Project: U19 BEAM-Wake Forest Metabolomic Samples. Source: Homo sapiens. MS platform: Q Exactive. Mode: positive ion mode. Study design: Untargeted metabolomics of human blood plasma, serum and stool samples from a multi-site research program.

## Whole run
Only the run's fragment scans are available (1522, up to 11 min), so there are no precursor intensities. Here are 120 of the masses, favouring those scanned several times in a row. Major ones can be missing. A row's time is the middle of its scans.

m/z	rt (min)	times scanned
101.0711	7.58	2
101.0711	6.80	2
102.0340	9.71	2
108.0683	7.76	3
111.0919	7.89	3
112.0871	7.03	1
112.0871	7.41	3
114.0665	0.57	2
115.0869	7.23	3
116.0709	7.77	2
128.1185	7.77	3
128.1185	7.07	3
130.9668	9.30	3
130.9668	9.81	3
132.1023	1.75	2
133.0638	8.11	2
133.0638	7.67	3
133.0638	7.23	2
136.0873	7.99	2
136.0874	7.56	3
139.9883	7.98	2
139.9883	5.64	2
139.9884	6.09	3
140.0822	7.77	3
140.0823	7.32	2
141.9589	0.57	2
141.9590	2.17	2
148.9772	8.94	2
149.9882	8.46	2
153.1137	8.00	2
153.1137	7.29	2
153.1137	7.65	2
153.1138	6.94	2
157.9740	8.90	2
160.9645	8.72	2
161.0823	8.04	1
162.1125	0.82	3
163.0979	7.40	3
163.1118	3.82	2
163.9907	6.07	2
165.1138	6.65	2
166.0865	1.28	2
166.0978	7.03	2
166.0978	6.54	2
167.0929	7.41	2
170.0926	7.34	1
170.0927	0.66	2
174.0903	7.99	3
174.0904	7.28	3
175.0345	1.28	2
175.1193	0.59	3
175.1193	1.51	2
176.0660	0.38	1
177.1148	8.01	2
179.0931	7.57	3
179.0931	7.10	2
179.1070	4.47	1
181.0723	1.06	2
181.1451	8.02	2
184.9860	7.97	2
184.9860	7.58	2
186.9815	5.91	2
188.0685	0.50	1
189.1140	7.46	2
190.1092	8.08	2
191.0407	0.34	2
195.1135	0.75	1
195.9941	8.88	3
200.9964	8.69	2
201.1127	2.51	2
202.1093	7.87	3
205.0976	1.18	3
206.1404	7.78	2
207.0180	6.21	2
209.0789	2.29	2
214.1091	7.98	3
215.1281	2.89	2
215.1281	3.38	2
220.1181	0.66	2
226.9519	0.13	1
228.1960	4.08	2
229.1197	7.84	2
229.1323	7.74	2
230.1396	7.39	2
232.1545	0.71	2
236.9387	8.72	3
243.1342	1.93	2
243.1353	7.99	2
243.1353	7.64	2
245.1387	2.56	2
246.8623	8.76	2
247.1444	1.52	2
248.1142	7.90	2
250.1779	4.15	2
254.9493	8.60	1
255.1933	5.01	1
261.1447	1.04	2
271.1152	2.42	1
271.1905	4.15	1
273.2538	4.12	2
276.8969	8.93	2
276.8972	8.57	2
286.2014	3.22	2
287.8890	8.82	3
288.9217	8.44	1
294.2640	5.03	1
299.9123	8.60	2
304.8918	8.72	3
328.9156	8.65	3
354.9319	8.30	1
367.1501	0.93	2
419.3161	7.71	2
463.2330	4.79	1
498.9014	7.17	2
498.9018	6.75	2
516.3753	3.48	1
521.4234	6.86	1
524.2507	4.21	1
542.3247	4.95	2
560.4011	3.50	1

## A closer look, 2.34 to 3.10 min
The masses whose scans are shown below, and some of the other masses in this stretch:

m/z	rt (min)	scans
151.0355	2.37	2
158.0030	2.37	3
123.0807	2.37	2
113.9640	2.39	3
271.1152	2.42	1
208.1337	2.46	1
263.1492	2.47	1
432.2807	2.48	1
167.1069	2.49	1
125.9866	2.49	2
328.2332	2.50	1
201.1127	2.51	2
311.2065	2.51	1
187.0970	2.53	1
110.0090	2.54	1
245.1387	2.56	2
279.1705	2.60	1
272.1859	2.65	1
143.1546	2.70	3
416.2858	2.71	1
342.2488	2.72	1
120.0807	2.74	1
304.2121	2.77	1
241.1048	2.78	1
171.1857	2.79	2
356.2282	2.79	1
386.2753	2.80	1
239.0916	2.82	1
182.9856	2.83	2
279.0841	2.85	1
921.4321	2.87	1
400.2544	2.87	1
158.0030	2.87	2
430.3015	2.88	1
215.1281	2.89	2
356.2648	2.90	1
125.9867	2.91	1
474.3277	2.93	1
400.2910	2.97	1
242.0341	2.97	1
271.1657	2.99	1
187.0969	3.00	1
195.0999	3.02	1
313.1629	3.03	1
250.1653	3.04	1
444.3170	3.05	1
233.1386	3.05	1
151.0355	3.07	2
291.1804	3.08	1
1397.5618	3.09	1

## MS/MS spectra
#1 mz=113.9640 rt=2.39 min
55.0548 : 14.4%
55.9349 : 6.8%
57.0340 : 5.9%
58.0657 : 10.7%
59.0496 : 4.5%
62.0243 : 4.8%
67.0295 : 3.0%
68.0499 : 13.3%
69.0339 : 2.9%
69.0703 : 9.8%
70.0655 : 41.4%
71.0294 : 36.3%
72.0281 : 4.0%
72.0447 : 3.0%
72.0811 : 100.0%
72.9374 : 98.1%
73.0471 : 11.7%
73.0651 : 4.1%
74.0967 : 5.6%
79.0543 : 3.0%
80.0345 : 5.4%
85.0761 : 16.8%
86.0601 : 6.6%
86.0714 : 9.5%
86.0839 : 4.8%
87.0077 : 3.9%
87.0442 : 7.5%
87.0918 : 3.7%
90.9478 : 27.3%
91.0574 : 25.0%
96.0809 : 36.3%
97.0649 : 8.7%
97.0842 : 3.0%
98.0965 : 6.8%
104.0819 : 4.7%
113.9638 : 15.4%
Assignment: Likely iron adduct ion: FeC2H4NO+. A better scan would help confirm this. Confidence 0.95.

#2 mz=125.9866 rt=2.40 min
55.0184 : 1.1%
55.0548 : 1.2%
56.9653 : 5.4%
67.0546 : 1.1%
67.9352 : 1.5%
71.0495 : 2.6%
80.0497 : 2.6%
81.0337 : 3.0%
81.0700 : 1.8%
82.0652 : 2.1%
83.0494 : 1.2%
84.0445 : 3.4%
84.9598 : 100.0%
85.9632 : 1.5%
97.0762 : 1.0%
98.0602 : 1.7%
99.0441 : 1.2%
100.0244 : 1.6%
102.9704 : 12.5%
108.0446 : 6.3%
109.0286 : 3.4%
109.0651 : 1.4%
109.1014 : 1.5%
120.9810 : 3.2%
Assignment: Likely calcium adduct ion: CaC3H4NO2+. Confidence 0.65.

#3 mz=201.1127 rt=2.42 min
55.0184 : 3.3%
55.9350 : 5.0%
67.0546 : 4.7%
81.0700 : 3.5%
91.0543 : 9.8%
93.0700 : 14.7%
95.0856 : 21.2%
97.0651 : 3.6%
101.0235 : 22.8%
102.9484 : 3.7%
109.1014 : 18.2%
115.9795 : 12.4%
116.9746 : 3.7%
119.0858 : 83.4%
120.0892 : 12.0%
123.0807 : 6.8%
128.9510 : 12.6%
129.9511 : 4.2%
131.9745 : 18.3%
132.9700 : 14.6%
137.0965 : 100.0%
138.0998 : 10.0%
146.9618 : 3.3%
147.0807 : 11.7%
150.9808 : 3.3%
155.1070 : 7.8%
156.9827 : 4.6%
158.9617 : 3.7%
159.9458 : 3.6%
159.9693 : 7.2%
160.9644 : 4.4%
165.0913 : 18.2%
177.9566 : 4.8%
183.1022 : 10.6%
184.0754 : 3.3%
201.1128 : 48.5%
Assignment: Likely formula C10H16O4 ([M+H]+, ion C10H17O4+). Confidence 0.82.
Assigned peaks:
- 67.0546 C5H7+
- 91.0543 C7H7+
- 93.0700 C7H9+
- 95.0856 C7H11+
- 101.0235 C4H5O3+
- 109.1014 C8H13+
- 119.0858 C9H11+
- 123.0807 C8H11O+
- 137.0965 C9H13O+
- 147.0807 C10H11O+
- 155.1070 C9H15O2+
- 165.0913 C10H13O2+
- 183.1022 C10H15O3+
- 201.1128 precursor

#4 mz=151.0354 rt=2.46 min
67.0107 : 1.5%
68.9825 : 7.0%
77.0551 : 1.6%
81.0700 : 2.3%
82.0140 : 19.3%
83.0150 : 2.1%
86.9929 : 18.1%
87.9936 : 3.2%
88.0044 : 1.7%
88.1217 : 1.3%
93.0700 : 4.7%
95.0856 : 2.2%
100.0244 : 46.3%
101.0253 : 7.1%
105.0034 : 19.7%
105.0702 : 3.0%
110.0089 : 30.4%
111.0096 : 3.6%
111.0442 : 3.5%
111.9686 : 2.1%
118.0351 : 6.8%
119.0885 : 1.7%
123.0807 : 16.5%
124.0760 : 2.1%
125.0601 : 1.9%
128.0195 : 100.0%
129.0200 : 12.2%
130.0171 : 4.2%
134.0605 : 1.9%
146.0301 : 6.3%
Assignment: Likely magnesium adduct ion: MgC5H7N2O2+. Confidence 0.79.

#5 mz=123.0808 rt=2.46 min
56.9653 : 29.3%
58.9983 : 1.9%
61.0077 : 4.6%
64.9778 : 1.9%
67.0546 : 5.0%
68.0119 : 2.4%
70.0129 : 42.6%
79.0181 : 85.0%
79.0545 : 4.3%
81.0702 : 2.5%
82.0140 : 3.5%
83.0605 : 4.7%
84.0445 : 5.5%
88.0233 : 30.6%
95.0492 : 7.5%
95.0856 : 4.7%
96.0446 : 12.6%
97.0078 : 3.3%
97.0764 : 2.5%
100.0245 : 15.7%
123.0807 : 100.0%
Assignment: Likely formula C8H10O ([M+H]+, ion C8H11O+).

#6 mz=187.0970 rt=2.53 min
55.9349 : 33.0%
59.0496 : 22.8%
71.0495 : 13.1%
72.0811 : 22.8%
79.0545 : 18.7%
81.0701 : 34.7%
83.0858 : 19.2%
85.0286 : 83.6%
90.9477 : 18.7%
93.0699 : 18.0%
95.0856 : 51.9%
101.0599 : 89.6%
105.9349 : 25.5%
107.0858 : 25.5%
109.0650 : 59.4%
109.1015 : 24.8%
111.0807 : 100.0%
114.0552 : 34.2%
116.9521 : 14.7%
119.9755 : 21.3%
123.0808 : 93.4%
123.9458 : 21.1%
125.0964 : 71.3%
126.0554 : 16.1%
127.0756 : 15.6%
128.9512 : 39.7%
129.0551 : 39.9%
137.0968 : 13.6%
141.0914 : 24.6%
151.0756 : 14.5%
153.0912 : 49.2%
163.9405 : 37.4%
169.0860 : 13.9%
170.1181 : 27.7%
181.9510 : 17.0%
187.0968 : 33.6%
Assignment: Best ion formula, uncertain: C9H15O4+. Confidence 0.81.
Assigned peaks:
- 59.0496 C3H7O+
- 71.0495 C4H7O+
- 79.0545 C6H7+
- 81.0701 C6H9+
- 83.0858 C6H11+
- 85.0286 C4H5O2+
- 93.0699 C7H9+
- 95.0856 C7H11+
- 101.0599 C5H9O2+
- 107.0858 C8H11+
- 109.0650 C7H9O+
- 109.1015 C8H13+
- 111.0807 C7H11O+
- 123.0808 C8H11O+
- 125.0964 C8H13O+
- 127.0756 C7H11O2+
- 129.0551 C6H9O3+
- 141.0914 C8H13O2+
- 151.0756 C9H11O2+
- 169.0860 C9H13O3+
- 187.0968 precursor

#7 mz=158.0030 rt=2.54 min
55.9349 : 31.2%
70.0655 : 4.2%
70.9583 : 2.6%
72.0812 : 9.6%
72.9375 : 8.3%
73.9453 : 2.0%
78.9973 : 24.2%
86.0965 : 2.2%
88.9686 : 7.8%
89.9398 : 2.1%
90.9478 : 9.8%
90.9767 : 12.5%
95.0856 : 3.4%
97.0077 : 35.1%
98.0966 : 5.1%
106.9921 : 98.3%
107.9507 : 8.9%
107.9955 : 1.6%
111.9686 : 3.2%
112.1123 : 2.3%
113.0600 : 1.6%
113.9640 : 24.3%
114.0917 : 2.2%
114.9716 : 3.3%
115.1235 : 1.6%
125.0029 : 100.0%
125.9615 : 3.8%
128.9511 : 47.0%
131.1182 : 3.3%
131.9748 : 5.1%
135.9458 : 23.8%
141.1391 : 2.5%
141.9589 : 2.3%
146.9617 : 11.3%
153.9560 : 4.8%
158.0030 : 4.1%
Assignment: No formula scored well. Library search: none.

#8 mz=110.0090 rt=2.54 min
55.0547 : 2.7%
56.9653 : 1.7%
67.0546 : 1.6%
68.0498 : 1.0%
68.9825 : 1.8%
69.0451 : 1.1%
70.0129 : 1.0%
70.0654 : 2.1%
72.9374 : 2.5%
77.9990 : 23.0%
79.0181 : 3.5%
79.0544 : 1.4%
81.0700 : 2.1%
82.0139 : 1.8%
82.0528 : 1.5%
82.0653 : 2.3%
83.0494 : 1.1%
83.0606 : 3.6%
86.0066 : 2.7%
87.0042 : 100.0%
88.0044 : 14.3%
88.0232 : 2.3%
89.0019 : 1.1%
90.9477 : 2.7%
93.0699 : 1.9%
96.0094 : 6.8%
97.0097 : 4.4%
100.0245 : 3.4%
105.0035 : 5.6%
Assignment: Likely magnesium adduct ion: MgC3H4NO2+. Confidence 0.94.

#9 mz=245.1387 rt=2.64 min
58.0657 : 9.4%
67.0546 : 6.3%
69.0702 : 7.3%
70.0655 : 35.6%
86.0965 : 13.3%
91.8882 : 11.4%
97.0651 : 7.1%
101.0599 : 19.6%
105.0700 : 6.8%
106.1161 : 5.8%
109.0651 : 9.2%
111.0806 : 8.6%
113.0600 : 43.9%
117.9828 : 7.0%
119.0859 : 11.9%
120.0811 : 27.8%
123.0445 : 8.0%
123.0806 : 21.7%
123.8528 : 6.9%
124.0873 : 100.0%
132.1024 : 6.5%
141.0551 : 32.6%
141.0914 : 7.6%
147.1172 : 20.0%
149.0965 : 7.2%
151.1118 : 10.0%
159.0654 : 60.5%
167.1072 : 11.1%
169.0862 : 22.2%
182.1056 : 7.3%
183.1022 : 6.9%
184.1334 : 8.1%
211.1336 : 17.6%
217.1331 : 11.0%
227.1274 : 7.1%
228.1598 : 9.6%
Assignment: Low-mass fragments fit 167.1072 C10H15O2+, 159.0654 C7H11O4+, 151.1118 C10H15O+, 141.0914 C8H13O2+, 141.0551 C7H9O3+, 124.0873 C6H10N3+, 123.0806 C8H11O+, 120.0811 C8H10N+, 113.0600 C6H9O2+, 111.0806 C7H11O+, 109.0651 C7H9O+, 101.0599 C5H9O2+, 97.0651 C6H9O+, 86.0965 C5H12N+, 70.0655 C4H8N+, 69.0702 C5H9+, 67.0546 C5H7+, 58.0657 C3H8N+. Possible markers: 120.0811 (phenylalanine immonium), 70.0655 (proline immonium). No formula scored well. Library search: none.

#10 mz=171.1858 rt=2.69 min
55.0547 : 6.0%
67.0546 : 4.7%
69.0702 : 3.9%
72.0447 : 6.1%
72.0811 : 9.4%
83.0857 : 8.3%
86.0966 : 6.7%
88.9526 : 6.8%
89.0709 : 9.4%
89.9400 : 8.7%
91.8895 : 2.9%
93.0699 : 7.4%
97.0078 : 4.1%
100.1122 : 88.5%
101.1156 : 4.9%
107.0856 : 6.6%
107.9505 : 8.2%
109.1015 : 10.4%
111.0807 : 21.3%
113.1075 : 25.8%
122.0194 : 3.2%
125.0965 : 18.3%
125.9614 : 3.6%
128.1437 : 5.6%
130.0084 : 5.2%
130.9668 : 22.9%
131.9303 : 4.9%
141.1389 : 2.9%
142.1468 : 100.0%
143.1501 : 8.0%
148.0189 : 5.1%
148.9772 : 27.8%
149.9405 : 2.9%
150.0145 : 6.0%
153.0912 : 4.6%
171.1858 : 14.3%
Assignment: Likely formula C10H22N2 ([M+H]+, ion C10H23N2+). Confidence 0.86.
Assigned peaks:
- 55.0547 C4H7+
- 67.0546 C5H7+
- 72.0811 C4H10N+
- 83.0857 C6H11+
- 86.0966 C5H12N+
- 93.0699 C7H9+
- 100.1122 C6H14N+
- 113.1075 C6H13N2+
- 128.1437 C8H18N+
- 171.1858 precursor
Possible structures for C10H22N2 [M+H]+ (probability):
- N,N,N',N'-tetraethylethene-1,2-diamine, CCN(C=CN(CC)CC)CC (0.17)
- other (0.83)

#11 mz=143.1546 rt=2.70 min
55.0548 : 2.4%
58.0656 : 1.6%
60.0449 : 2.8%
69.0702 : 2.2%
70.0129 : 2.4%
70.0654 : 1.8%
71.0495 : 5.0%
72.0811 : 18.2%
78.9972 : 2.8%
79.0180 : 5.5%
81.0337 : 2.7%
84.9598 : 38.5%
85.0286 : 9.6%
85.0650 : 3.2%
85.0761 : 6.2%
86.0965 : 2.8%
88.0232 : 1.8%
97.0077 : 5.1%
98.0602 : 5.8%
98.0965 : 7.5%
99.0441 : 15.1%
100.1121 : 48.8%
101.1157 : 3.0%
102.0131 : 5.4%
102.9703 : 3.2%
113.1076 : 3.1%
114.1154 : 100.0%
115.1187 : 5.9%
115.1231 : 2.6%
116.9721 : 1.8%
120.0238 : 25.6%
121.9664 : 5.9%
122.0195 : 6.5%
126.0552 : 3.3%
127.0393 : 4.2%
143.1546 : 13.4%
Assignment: Likely formula C8H18N2 ([M+H]+, ion C8H19N2+). Confidence 0.84.
Assigned peaks:
- 72.0811 C4H10N+
- 85.0761 C4H9N2+
- 98.0965 C6H12N+
- 100.1121 C6H14N+
- 143.1546 precursor

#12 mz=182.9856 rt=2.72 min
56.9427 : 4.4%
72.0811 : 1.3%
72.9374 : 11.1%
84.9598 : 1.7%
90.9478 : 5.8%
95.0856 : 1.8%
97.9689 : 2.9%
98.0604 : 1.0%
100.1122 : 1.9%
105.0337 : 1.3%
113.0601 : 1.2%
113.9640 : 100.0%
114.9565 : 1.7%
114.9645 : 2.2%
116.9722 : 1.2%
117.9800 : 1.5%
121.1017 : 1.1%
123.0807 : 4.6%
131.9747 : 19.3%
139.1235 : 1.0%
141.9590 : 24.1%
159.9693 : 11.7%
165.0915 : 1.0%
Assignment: Likely inorganic or metal-containing ion. Confidence 0.80.

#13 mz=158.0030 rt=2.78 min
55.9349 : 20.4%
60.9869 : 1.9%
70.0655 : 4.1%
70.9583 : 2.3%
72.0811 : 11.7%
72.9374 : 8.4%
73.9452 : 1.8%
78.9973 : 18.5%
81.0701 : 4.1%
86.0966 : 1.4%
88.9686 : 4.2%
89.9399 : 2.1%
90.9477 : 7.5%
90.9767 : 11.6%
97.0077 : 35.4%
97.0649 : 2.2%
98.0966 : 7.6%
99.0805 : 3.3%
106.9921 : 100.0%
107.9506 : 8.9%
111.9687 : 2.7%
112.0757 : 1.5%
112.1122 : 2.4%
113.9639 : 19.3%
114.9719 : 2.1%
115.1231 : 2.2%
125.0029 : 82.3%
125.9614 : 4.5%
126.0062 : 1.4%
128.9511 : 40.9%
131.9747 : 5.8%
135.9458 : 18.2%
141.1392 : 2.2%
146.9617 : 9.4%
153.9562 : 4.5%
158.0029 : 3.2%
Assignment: No formula scored well. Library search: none.

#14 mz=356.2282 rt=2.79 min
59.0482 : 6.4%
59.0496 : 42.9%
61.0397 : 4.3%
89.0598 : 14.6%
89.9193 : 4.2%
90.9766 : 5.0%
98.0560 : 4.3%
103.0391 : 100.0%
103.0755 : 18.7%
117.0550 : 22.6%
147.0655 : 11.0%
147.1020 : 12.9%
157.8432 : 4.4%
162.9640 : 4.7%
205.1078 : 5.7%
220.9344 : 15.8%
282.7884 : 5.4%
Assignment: Likely formula C15H30O8 ([M+NH4]+, ion C15H34NO8+). Confidence 0.94. Class: Carboxylic acids and derivatives.
Assigned peaks:
- 59.0496 C3H7O+
- 89.0598 C4H9O2+
- 103.0391 C4H7O3+
- 103.0755 C5H11O2+
- 117.0550 C5H9O3+
- 147.0655 C6H11O4+
- 147.1020 C7H15O3+
Possible structures for C15H30O8 [M+NH4]+ (probability):
- CCOCCOCCOCCOCCOCCOCC(=O)OC (0.06)
- CCOC(=O)COCCOCCOCCOCCOCCOC (0.06)
- other (0.88)

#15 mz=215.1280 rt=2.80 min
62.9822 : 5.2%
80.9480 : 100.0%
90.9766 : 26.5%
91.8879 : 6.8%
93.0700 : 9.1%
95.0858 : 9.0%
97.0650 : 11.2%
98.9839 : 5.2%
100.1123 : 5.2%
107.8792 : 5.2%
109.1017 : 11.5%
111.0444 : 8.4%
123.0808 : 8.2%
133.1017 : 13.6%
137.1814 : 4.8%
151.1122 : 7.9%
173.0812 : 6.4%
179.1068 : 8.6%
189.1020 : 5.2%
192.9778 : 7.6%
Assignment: The ion is C11H19O4+. A better scan would help confirm this. Some main peaks are unassigned, so the spectrum may be mixed.

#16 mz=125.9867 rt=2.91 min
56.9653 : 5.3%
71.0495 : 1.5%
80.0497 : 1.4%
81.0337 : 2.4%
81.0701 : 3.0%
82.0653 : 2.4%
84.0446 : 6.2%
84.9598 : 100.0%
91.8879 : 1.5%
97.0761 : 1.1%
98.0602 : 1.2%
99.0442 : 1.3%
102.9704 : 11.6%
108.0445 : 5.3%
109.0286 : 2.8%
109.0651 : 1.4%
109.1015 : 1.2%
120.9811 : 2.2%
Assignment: Likely calcium adduct ion: CaC3H4NO2+. Confidence 0.65.

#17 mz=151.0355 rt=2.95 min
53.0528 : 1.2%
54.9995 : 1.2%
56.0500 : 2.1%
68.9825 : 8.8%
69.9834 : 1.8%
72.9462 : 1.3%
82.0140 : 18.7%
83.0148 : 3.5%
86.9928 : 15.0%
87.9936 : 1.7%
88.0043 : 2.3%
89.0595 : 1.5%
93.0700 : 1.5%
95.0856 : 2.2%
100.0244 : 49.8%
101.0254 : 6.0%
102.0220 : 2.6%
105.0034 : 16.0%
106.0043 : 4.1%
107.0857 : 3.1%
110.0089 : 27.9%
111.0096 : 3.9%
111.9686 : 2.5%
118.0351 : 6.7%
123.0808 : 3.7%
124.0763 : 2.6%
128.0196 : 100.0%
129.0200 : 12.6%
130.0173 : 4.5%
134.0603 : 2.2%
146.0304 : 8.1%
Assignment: Likely magnesium adduct ion: MgC5H7N2O2+. Confidence 0.79.

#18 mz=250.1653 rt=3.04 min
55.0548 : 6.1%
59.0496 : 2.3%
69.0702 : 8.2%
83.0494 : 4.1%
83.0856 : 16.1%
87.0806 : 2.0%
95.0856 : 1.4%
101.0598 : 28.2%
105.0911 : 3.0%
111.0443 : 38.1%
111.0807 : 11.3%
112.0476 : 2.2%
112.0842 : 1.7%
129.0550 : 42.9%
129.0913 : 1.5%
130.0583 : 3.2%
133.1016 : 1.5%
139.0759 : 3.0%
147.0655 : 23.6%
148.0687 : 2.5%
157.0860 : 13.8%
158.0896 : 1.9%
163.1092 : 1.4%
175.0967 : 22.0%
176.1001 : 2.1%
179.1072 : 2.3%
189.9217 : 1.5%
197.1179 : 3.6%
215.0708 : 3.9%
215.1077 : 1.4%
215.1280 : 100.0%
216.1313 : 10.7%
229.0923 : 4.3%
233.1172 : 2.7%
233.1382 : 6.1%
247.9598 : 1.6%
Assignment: The ion is C11H24NO5+. Confidence 1.00. Class: Hydroxy acids and derivatives.
Assigned peaks:
- 55.0548 C4H7+
- 69.0702 C5H9+
- 83.0494 C5H7O+
- 83.0856 C6H11+
- 101.0598 C5H9O2+
- 111.0443 C6H7O2+
- 111.0807 C7H11O+
- 129.0550 C6H9O3+
- 147.0655 C6H11O4+
- 157.0860 C8H13O3+
- 175.0967 C8H15O4+
- 215.1280 C11H19O4+
- 233.1382 C11H21O5+

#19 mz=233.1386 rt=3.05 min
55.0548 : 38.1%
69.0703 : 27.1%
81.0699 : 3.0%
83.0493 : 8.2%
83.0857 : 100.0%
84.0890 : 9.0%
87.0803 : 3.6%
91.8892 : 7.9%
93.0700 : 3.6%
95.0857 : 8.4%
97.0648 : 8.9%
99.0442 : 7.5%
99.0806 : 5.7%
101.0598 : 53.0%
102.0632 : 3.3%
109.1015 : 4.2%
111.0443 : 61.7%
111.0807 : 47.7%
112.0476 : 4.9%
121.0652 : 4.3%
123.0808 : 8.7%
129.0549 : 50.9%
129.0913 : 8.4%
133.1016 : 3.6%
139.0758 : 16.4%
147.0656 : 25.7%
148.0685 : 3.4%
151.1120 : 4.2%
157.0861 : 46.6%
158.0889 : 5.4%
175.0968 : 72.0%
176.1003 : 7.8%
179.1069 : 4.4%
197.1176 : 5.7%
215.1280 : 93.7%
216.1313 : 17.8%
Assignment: [M+H]+ of C11H20O5; a weak lead is 8-(3-hydroxypropoxy)-8-oxooctanoic acid, O=C(O)CCCCCCC(=O)OCCCO or something close to it. Confidence 0.52.
Assigned peaks:
- 55.0548 C4H7+
- 69.0703 C5H9+
- 83.0493 C5H7O+
- 83.0857 C6H11+
- 95.0857 C7H11+
- 97.0648 C6H9O+
- 99.0442 C5H7O2+
- 99.0806 C6H11O+
- 101.0598 C5H9O2+
- 109.1015 C8H13+
- 111.0443 C6H7O2+
- 111.0807 C7H11O+
- 121.0652 C8H9O+
- 123.0808 C8H11O+
- 129.0549 C6H9O3+
- 129.0913 C7H13O2+
- 139.0758 C8H11O2+
- 147.0656 C6H11O4+
- 151.1120 C10H15O+
- 157.0861 C8H13O3+
- 175.0968 C8H15O4+
- 179.1069 C11H15O2+
- 197.1176 C11H17O3+
- 215.1280 C11H19O4+
Possible structures for C11H20O5 [M+H]+ (probability):
- 8-(3-hydroxypropoxy)-8-oxooctanoic acid, O=C(O)CCCCCCC(=O)OCCCO (0.38)
- CC(O)COC(=O)CCCCCCC(=O)O (in silico) (0.04)
- other (0.58)

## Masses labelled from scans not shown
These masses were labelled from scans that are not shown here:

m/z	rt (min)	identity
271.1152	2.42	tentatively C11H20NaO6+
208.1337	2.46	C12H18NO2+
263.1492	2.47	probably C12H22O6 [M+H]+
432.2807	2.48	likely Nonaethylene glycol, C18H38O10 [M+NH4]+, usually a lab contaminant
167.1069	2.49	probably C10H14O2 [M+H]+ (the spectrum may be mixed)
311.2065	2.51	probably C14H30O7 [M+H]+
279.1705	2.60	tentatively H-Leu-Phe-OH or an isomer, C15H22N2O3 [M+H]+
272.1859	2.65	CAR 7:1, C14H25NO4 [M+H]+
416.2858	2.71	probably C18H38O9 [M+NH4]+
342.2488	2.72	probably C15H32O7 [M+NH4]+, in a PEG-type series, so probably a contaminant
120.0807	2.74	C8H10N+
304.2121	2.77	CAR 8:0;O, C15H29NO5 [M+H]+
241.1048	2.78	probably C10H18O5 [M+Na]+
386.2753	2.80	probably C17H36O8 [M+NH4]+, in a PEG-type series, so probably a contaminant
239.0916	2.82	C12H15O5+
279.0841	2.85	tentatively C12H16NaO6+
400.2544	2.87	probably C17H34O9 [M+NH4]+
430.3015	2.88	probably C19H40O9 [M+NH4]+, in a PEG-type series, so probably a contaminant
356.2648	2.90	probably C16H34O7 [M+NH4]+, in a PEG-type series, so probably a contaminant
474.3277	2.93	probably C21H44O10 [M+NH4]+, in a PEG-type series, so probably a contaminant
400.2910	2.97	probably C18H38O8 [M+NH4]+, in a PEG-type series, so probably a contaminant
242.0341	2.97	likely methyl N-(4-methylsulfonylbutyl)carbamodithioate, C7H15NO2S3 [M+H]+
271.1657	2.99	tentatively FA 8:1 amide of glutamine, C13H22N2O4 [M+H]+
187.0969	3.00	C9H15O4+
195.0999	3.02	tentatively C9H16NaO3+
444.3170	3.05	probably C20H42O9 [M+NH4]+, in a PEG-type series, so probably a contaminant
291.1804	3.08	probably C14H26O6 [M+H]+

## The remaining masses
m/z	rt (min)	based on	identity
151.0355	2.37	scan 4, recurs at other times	probably a magnesium adduct ion (perhaps background, or a peak's tail)
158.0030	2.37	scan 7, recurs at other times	no label (perhaps background, or a peak's tail)
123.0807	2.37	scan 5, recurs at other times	probably C8H10O [M+H]+ (perhaps background, or a peak's tail)
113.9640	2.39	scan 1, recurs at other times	probably an iron adduct ion (perhaps background, or a peak's tail)
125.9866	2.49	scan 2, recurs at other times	probably a calcium adduct ion (perhaps background, or a peak's tail)
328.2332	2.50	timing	probably [M+NH4]+ of the molecule that gives 311.2065 (C14H30O7)
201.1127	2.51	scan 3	probably C10H16O4 [M+H]+
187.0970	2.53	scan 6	tentatively C9H15O4+
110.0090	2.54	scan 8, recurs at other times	probably a magnesium adduct ion (perhaps background, or a peak's tail)
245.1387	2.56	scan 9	no label
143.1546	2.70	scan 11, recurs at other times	probably C8H18N2 [M+H]+ (perhaps background, or a peak's tail)
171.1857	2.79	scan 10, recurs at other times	probably C10H22N2 [M+H]+ (perhaps background, or a peak's tail)
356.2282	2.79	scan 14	probably C15H30O8 [M+NH4]+
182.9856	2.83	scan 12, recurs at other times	probably an inorganic or metal-containing ion (perhaps background, or a peak's tail)
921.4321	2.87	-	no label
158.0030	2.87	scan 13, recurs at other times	no label (perhaps background, or a peak's tail)
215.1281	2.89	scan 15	probably C11H19O4+ (the spectrum may be mixed)
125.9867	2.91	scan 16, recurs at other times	probably a calcium adduct ion (perhaps background, or a peak's tail)
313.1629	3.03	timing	probably [M+Na]+ of the molecule that gives 291.1804 (C14H26O6)
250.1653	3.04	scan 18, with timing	probably [M+NH4]+ of the molecule that gives 233.1386 (tentatively 8-(3-hydroxypropoxy)-8-oxooctanoic acid or an isomer)
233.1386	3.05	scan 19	tentatively 8-(3-hydroxypropoxy)-8-oxooctanoic acid or an isomer, C11H20O5 [M+H]+
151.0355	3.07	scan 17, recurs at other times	probably a magnesium adduct ion (perhaps background, or a peak's tail)
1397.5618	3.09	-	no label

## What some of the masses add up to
- At 2.51 min, 2 masses probably come from one molecule, C14H30O7: 311.2065 [M+H]+ and 328.2332 [M+NH4]+.
- At 3.05 min, 2 masses probably come from one molecule, tentatively 8-(3-hydroxypropoxy)-8-oxooctanoic acid or an isomer (C11H20O5): 233.1386 [M+H]+ and 250.1653 [M+NH4]+.
- At 3.08 min, 2 masses probably come from one molecule, C14H26O6: 291.1804 [M+H]+ and 313.1629 [M+Na]+.